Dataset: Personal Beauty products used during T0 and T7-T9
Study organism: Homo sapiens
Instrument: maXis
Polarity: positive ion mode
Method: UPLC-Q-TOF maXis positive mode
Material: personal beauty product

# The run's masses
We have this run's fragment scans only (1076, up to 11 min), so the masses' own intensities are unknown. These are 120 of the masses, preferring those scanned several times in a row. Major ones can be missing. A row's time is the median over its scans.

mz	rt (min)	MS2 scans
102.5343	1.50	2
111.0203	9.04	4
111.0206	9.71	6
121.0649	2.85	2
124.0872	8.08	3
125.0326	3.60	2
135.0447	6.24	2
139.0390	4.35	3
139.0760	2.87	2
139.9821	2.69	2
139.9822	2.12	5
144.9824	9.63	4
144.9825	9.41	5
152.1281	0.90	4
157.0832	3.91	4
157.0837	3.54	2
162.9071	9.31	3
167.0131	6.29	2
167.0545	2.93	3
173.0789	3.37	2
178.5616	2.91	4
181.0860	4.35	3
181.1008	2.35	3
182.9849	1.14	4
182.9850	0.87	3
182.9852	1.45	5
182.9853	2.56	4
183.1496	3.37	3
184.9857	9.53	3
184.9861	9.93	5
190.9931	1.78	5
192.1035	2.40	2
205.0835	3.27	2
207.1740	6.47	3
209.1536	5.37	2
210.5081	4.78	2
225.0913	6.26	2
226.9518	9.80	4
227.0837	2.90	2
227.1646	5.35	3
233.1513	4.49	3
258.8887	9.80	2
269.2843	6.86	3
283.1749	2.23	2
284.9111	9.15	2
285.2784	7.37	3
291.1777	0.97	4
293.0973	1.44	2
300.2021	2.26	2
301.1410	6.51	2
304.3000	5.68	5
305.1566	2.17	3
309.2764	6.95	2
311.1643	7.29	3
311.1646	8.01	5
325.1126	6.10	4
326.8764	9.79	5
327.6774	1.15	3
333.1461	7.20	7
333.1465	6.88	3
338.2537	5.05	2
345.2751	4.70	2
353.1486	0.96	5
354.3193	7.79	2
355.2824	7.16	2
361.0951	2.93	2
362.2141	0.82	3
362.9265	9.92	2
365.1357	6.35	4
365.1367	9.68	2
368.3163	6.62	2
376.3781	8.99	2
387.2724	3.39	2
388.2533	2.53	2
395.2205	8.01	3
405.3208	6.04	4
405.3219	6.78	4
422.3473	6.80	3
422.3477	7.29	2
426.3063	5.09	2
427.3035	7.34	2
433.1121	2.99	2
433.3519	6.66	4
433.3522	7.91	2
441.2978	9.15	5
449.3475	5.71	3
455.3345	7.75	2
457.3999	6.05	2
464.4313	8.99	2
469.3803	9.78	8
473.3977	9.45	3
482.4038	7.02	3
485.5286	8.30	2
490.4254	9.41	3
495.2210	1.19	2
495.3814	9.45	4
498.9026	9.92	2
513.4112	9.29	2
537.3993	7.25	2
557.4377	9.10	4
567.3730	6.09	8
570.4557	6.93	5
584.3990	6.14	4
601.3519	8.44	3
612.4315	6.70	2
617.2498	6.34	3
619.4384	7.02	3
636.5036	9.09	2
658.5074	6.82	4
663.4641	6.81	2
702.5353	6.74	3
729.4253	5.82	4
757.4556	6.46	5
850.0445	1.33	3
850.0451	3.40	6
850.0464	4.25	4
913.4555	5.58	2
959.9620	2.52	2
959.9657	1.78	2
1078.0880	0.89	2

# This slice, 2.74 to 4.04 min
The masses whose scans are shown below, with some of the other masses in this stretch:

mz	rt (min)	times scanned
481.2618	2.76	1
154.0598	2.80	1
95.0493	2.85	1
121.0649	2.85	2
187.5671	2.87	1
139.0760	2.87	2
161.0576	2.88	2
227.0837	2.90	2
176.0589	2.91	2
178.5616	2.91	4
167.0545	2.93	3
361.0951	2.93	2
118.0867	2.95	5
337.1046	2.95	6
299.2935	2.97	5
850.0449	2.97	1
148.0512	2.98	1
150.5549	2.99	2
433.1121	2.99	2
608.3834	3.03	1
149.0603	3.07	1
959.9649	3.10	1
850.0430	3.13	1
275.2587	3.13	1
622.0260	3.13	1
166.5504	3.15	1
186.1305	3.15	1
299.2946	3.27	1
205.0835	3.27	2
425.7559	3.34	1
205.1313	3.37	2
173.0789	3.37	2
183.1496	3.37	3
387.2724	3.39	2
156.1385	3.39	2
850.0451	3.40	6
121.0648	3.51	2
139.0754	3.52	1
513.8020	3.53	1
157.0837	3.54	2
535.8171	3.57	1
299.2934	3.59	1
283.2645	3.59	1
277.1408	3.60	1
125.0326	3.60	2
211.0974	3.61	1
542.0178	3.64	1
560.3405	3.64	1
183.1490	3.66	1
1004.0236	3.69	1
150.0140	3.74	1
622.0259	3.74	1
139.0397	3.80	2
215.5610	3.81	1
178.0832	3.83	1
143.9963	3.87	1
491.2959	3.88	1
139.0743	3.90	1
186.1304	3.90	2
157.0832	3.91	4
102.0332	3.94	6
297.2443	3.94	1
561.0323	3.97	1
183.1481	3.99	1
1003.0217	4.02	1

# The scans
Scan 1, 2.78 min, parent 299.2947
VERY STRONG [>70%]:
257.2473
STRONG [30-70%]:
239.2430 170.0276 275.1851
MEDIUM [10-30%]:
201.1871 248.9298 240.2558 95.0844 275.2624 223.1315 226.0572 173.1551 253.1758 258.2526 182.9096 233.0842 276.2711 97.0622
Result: C19H39O2+; most likely C19H38O2 as [M+H]+. No structure assigned. Some main peaks are unassigned, so the spectrum may be mixed.

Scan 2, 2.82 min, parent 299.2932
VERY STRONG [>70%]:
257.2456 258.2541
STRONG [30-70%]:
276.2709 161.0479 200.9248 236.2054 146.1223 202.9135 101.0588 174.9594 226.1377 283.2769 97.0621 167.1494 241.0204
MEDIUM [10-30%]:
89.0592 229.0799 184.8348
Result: Tentative composition C19H39O2+. Some main peaks are unassigned, so the spectrum may be mixed.

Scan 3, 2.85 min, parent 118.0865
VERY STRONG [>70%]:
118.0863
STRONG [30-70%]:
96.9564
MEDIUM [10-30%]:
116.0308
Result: Tentative composition C5H12NO2+. A better scan would help confirm this.

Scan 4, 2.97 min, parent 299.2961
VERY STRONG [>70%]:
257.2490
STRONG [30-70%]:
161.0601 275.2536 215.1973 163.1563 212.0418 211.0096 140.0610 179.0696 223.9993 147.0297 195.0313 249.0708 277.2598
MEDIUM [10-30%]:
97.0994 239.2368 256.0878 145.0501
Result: Tentative composition C19H39O2+. Some main peaks are unassigned, so the spectrum may be mixed.

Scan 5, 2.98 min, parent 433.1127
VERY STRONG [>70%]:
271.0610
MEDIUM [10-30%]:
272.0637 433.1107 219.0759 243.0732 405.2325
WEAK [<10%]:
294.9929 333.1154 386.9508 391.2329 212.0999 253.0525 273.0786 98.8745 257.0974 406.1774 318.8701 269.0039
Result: Composition C21H21O10+; not identified further. Estimated probability 0.99. Likely class: Flavonoids.
Annotated peaks: 433.1107 C21H21O10+ (precursor) | 271.0610 C15H11O5+ | 257.0974 C19H13O+

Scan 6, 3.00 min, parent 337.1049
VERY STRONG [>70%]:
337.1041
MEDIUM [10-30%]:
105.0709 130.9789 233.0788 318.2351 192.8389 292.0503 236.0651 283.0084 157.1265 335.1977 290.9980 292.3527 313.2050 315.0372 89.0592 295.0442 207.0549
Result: Low-mass fragments fit 105.0709 C8H9+, 89.0592 C4H9O2+. Often a marker: 89.0592 (polyethylene glycol unit); isomers are possible.

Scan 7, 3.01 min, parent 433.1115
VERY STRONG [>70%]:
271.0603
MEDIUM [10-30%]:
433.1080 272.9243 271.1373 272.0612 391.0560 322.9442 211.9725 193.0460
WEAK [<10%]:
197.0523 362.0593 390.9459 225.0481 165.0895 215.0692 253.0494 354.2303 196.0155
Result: Composition C21H21O10+; not identified further. Estimated probability 0.93.
Annotated peaks: 433.1080 C21H21O10+ (precursor) | 271.0603 C15H11O5+ | 253.0494 C15H9O4+ | 215.0692 C13H11O3+ | 165.0895 C10H13O2+

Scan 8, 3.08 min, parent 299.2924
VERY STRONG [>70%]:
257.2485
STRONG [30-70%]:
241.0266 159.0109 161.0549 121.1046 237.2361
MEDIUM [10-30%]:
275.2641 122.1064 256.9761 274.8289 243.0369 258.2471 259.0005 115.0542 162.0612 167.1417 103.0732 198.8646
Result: Tentative composition C19H39O2+. A better scan would help confirm this. Some main peaks are unassigned, so the spectrum may be mixed.

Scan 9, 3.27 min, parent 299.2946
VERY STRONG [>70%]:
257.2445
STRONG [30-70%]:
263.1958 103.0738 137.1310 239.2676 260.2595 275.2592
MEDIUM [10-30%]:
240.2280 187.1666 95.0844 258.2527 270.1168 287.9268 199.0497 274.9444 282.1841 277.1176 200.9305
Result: C19H39O2+; most likely C19H38O2 as [M+H]+. No structure assigned. Some main peaks are unassigned, so the spectrum may be mixed.

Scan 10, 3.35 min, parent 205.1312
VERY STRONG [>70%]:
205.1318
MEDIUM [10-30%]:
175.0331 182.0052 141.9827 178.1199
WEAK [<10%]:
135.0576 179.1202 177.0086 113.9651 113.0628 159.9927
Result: Tentative composition C10H18N2NaO+. A better scan would help confirm this.

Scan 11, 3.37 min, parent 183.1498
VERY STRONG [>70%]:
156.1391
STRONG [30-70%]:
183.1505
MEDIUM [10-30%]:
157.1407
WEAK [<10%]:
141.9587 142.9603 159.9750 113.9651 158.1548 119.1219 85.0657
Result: C10H19N2O+; most likely C10H18N2O as [M+H]+. No structure assigned. Estimated probability 0.85.
Annotated peaks: 183.1505 C10H19N2O+ (precursor) | 156.1391 C9H18NO+

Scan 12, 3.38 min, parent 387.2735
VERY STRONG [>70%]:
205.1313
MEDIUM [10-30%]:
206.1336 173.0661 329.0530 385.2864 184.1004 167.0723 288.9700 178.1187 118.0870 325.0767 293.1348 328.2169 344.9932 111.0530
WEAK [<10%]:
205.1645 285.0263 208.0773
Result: Comes out with scan 11, and together they fit one molecule, C10H18N2O, as [M+H]+ there and [2M+Na]+ here. That would make the ion C20H36N4NaO2+.
Annotated peaks: 205.1645 C8H21N4O2+ | 205.1313 C10H18N2NaO+ | 118.0870 C5H12NO2+ | 111.0530 C3H8N2NaO+

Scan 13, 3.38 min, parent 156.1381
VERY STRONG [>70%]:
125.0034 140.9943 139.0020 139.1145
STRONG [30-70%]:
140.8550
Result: Tentative composition C9H18NO+. Some main peaks are unassigned, so the spectrum may be mixed.

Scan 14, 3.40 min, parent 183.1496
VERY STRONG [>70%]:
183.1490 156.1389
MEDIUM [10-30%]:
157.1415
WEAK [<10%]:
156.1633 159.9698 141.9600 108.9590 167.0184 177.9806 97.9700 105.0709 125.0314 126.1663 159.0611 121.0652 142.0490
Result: C10H19N2O+; most likely C10H18N2O as [M+H]+. No structure assigned. A better scan would help confirm this. Estimated probability 0.92.
Annotated peaks: 183.1490 C10H19N2O+ (precursor) | 156.1389 C9H18NO+

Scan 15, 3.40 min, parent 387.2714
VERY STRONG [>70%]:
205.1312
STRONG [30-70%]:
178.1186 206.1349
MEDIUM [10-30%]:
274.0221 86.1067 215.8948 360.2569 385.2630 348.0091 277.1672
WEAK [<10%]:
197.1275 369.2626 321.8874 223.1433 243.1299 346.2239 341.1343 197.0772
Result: Comes out with scan 11, and the two masses fit one molecule, C10H18N2O, as [M+H]+ there and [2M+Na]+ here. That would make the ion C20H36N4NaO2+.
Annotated peaks: 369.2626 C20H34N4NaO+ | 205.1312 C10H18N2NaO+

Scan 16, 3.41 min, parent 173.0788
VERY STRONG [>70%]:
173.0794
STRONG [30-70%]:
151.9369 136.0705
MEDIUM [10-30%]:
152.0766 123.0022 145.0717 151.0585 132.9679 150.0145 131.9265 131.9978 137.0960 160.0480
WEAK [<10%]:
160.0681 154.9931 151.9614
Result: Tentative composition C6H14NaO4+. This ion alone may not settle the call. Some main peaks are unassigned, so the spectrum may be mixed.

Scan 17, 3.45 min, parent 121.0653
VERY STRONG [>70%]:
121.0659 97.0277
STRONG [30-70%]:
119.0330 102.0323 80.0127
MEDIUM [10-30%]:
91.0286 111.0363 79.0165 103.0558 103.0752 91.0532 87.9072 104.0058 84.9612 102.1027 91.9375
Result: Tentative composition C8H9O+. This ion alone may not settle the call. Some main peaks are unassigned, so the spectrum may be mixed.

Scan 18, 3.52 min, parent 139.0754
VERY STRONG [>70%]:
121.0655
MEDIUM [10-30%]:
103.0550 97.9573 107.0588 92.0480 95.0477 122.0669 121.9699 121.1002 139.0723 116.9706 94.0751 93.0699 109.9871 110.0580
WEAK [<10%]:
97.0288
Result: C8H11O2+; most likely C8H10O2 as [M+H]+. No structure assigned.

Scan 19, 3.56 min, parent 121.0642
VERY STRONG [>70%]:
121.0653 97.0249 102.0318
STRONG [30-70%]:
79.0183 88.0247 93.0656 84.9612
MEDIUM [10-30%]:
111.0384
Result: Tentative composition C8H9O+. This ion alone may not settle the call. Some main peaks are unassigned, so the spectrum may be mixed.

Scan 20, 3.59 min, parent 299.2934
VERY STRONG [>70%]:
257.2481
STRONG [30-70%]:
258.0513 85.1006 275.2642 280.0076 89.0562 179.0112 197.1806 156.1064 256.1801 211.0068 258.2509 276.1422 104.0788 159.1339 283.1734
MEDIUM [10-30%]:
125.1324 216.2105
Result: Tentative composition C19H39O2+. Some main peaks are unassigned, so the spectrum may be mixed.

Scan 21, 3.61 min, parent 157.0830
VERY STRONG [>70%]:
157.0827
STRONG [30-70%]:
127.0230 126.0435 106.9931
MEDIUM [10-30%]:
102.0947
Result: Tentative composition C6H14NaO3+. This ion alone may not settle the call. Some main peaks are unassigned, so the spectrum may be mixed.

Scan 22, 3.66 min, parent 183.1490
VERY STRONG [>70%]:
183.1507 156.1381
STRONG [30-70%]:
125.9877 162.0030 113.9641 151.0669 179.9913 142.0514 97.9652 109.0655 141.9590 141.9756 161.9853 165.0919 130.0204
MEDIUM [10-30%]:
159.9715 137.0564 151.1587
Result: Tentative composition C10H19N2O+. The call may need more than this one scan. Some main peaks are unassigned, so the spectrum may be mixed.

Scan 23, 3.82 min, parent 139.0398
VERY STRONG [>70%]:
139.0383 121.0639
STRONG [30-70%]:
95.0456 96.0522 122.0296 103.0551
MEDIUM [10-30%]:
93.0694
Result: Composition C7H7O3+; not identified further. A better scan would help confirm this. Some main peaks are unassigned, so the spectrum may be mixed.

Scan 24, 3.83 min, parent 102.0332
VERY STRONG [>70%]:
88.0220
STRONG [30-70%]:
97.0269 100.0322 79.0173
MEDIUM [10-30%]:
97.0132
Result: Tentative composition C7H4N+. This ion alone may not settle the call. Some main peaks are unassigned, so the spectrum may be mixed.

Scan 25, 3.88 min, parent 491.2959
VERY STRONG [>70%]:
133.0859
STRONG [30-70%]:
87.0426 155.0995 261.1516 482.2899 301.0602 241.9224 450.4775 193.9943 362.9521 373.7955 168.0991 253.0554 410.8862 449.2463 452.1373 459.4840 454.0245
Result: Losses from the precursor: C3H6 to 449.2463. Low-mass fragments fit 87.0426 C4H7O2+.

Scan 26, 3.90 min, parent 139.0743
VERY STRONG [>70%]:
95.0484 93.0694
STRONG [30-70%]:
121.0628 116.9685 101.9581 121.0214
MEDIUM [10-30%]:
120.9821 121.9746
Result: Losses from the precursor: H2O to 121.0628, CH2O2 to 93.0694.

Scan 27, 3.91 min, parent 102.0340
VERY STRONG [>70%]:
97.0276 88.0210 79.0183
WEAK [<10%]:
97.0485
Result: Tentative composition C7H4N+. This ion alone may not settle the call. Some main peaks are unassigned, so the spectrum may be mixed.

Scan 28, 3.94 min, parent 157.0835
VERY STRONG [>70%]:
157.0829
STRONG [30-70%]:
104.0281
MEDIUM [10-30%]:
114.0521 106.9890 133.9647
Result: Tentative composition C6H14NaO3+. This ion alone may not settle the call.

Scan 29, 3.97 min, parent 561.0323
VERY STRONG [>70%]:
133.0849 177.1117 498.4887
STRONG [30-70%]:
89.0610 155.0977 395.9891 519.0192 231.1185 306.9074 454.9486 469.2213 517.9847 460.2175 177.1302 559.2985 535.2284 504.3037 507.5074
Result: Losses from the precursor: C2H2O to 519.0192. Low-mass fragments fit 89.0610 C4H9O2+. Often a marker: 89.0610 (polyethylene glycol unit); isomers are possible.

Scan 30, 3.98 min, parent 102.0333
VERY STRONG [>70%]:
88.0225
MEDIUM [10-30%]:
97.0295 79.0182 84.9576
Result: Tentative composition C7H4N+. This ion alone may not settle the call. Some main peaks are unassigned, so the spectrum may be mixed.

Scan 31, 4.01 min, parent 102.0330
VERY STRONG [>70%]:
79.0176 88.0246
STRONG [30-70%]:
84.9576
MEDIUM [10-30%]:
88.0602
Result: Tentative composition C7H4N+. This ion alone may not settle the call. Some main peaks are unassigned, so the spectrum may be mixed.

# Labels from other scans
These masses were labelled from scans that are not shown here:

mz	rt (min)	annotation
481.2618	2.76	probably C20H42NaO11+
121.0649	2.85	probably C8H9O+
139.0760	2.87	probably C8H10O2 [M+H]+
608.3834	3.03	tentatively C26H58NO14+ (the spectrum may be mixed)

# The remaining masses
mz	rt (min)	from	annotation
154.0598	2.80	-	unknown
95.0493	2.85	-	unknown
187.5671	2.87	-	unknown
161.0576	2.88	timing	probably [M+Na]+ of the molecule that gives 139.0760 (C8H10O2)
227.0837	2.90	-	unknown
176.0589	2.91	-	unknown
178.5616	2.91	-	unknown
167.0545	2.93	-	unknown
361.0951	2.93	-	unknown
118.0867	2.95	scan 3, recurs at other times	tentatively C5H12NO2+ (perhaps background, or a peak's tail)
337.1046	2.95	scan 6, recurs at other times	unknown (perhaps background, or a peak's tail)
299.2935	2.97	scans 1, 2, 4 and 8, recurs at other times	probably C19H38O2 [M+H]+ (the spectrum may be mixed) (perhaps background, or a peak's tail)
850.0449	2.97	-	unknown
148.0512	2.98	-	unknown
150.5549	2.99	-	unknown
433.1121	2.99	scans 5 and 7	C21H21O10+
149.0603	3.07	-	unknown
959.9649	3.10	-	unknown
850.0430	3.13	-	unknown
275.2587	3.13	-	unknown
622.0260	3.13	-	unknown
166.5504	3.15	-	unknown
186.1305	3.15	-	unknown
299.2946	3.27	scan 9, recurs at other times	probably C19H38O2 [M+H]+ (the spectrum may be mixed) (perhaps background, or a peak's tail)
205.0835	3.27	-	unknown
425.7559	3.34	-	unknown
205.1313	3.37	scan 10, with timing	probably [M+Na]+ of the molecule that gives 183.1496 (C10H18N2O)
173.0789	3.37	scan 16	tentatively C6H14NaO4+ (the spectrum may be mixed)
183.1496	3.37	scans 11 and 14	probably C10H18N2O [M+H]+
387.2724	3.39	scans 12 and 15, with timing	probably [2M+Na]+ of the molecule that gives 183.1496 (C10H18N2O)
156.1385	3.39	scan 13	tentatively C9H18NO+ (the spectrum may be mixed)
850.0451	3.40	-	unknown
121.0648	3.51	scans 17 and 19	tentatively C8H9O+ (the spectrum may be mixed)
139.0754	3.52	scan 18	probably C8H10O2 [M+H]+
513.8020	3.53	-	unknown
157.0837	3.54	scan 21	tentatively C6H14NaO3+ (the spectrum may be mixed)
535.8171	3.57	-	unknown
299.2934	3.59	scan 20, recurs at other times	tentatively C19H39O2+ (the spectrum may be mixed) (perhaps background, or a peak's tail)
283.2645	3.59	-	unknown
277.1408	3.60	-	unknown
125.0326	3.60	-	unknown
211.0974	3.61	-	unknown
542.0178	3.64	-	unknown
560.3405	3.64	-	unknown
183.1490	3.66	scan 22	tentatively C10H19N2O+ (the spectrum may be mixed)
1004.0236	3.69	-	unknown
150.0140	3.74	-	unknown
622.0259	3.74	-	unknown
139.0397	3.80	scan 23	probably C7H7O3+ (the spectrum may be mixed)
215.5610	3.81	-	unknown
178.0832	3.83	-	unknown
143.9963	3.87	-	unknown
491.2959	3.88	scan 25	unknown
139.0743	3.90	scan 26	unknown
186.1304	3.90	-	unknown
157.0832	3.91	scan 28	tentatively C6H14NaO3+
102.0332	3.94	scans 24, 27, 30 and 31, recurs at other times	tentatively C7H4N+ (the spectrum may be mixed) (perhaps background, or a peak's tail)
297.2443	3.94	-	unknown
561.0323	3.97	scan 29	unknown
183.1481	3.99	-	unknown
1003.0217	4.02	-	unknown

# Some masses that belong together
- At 2.87 min, 2 masses probably come from one molecule, C8H10O2: 139.0760 [M+H]+ and 161.0576 [M+Na]+.
- At 3.37 min, 3 masses probably come from one molecule, C10H18N2O: 183.1496 [M+H]+, 205.1313 [M+Na]+ and 387.2724 [2M+Na]+.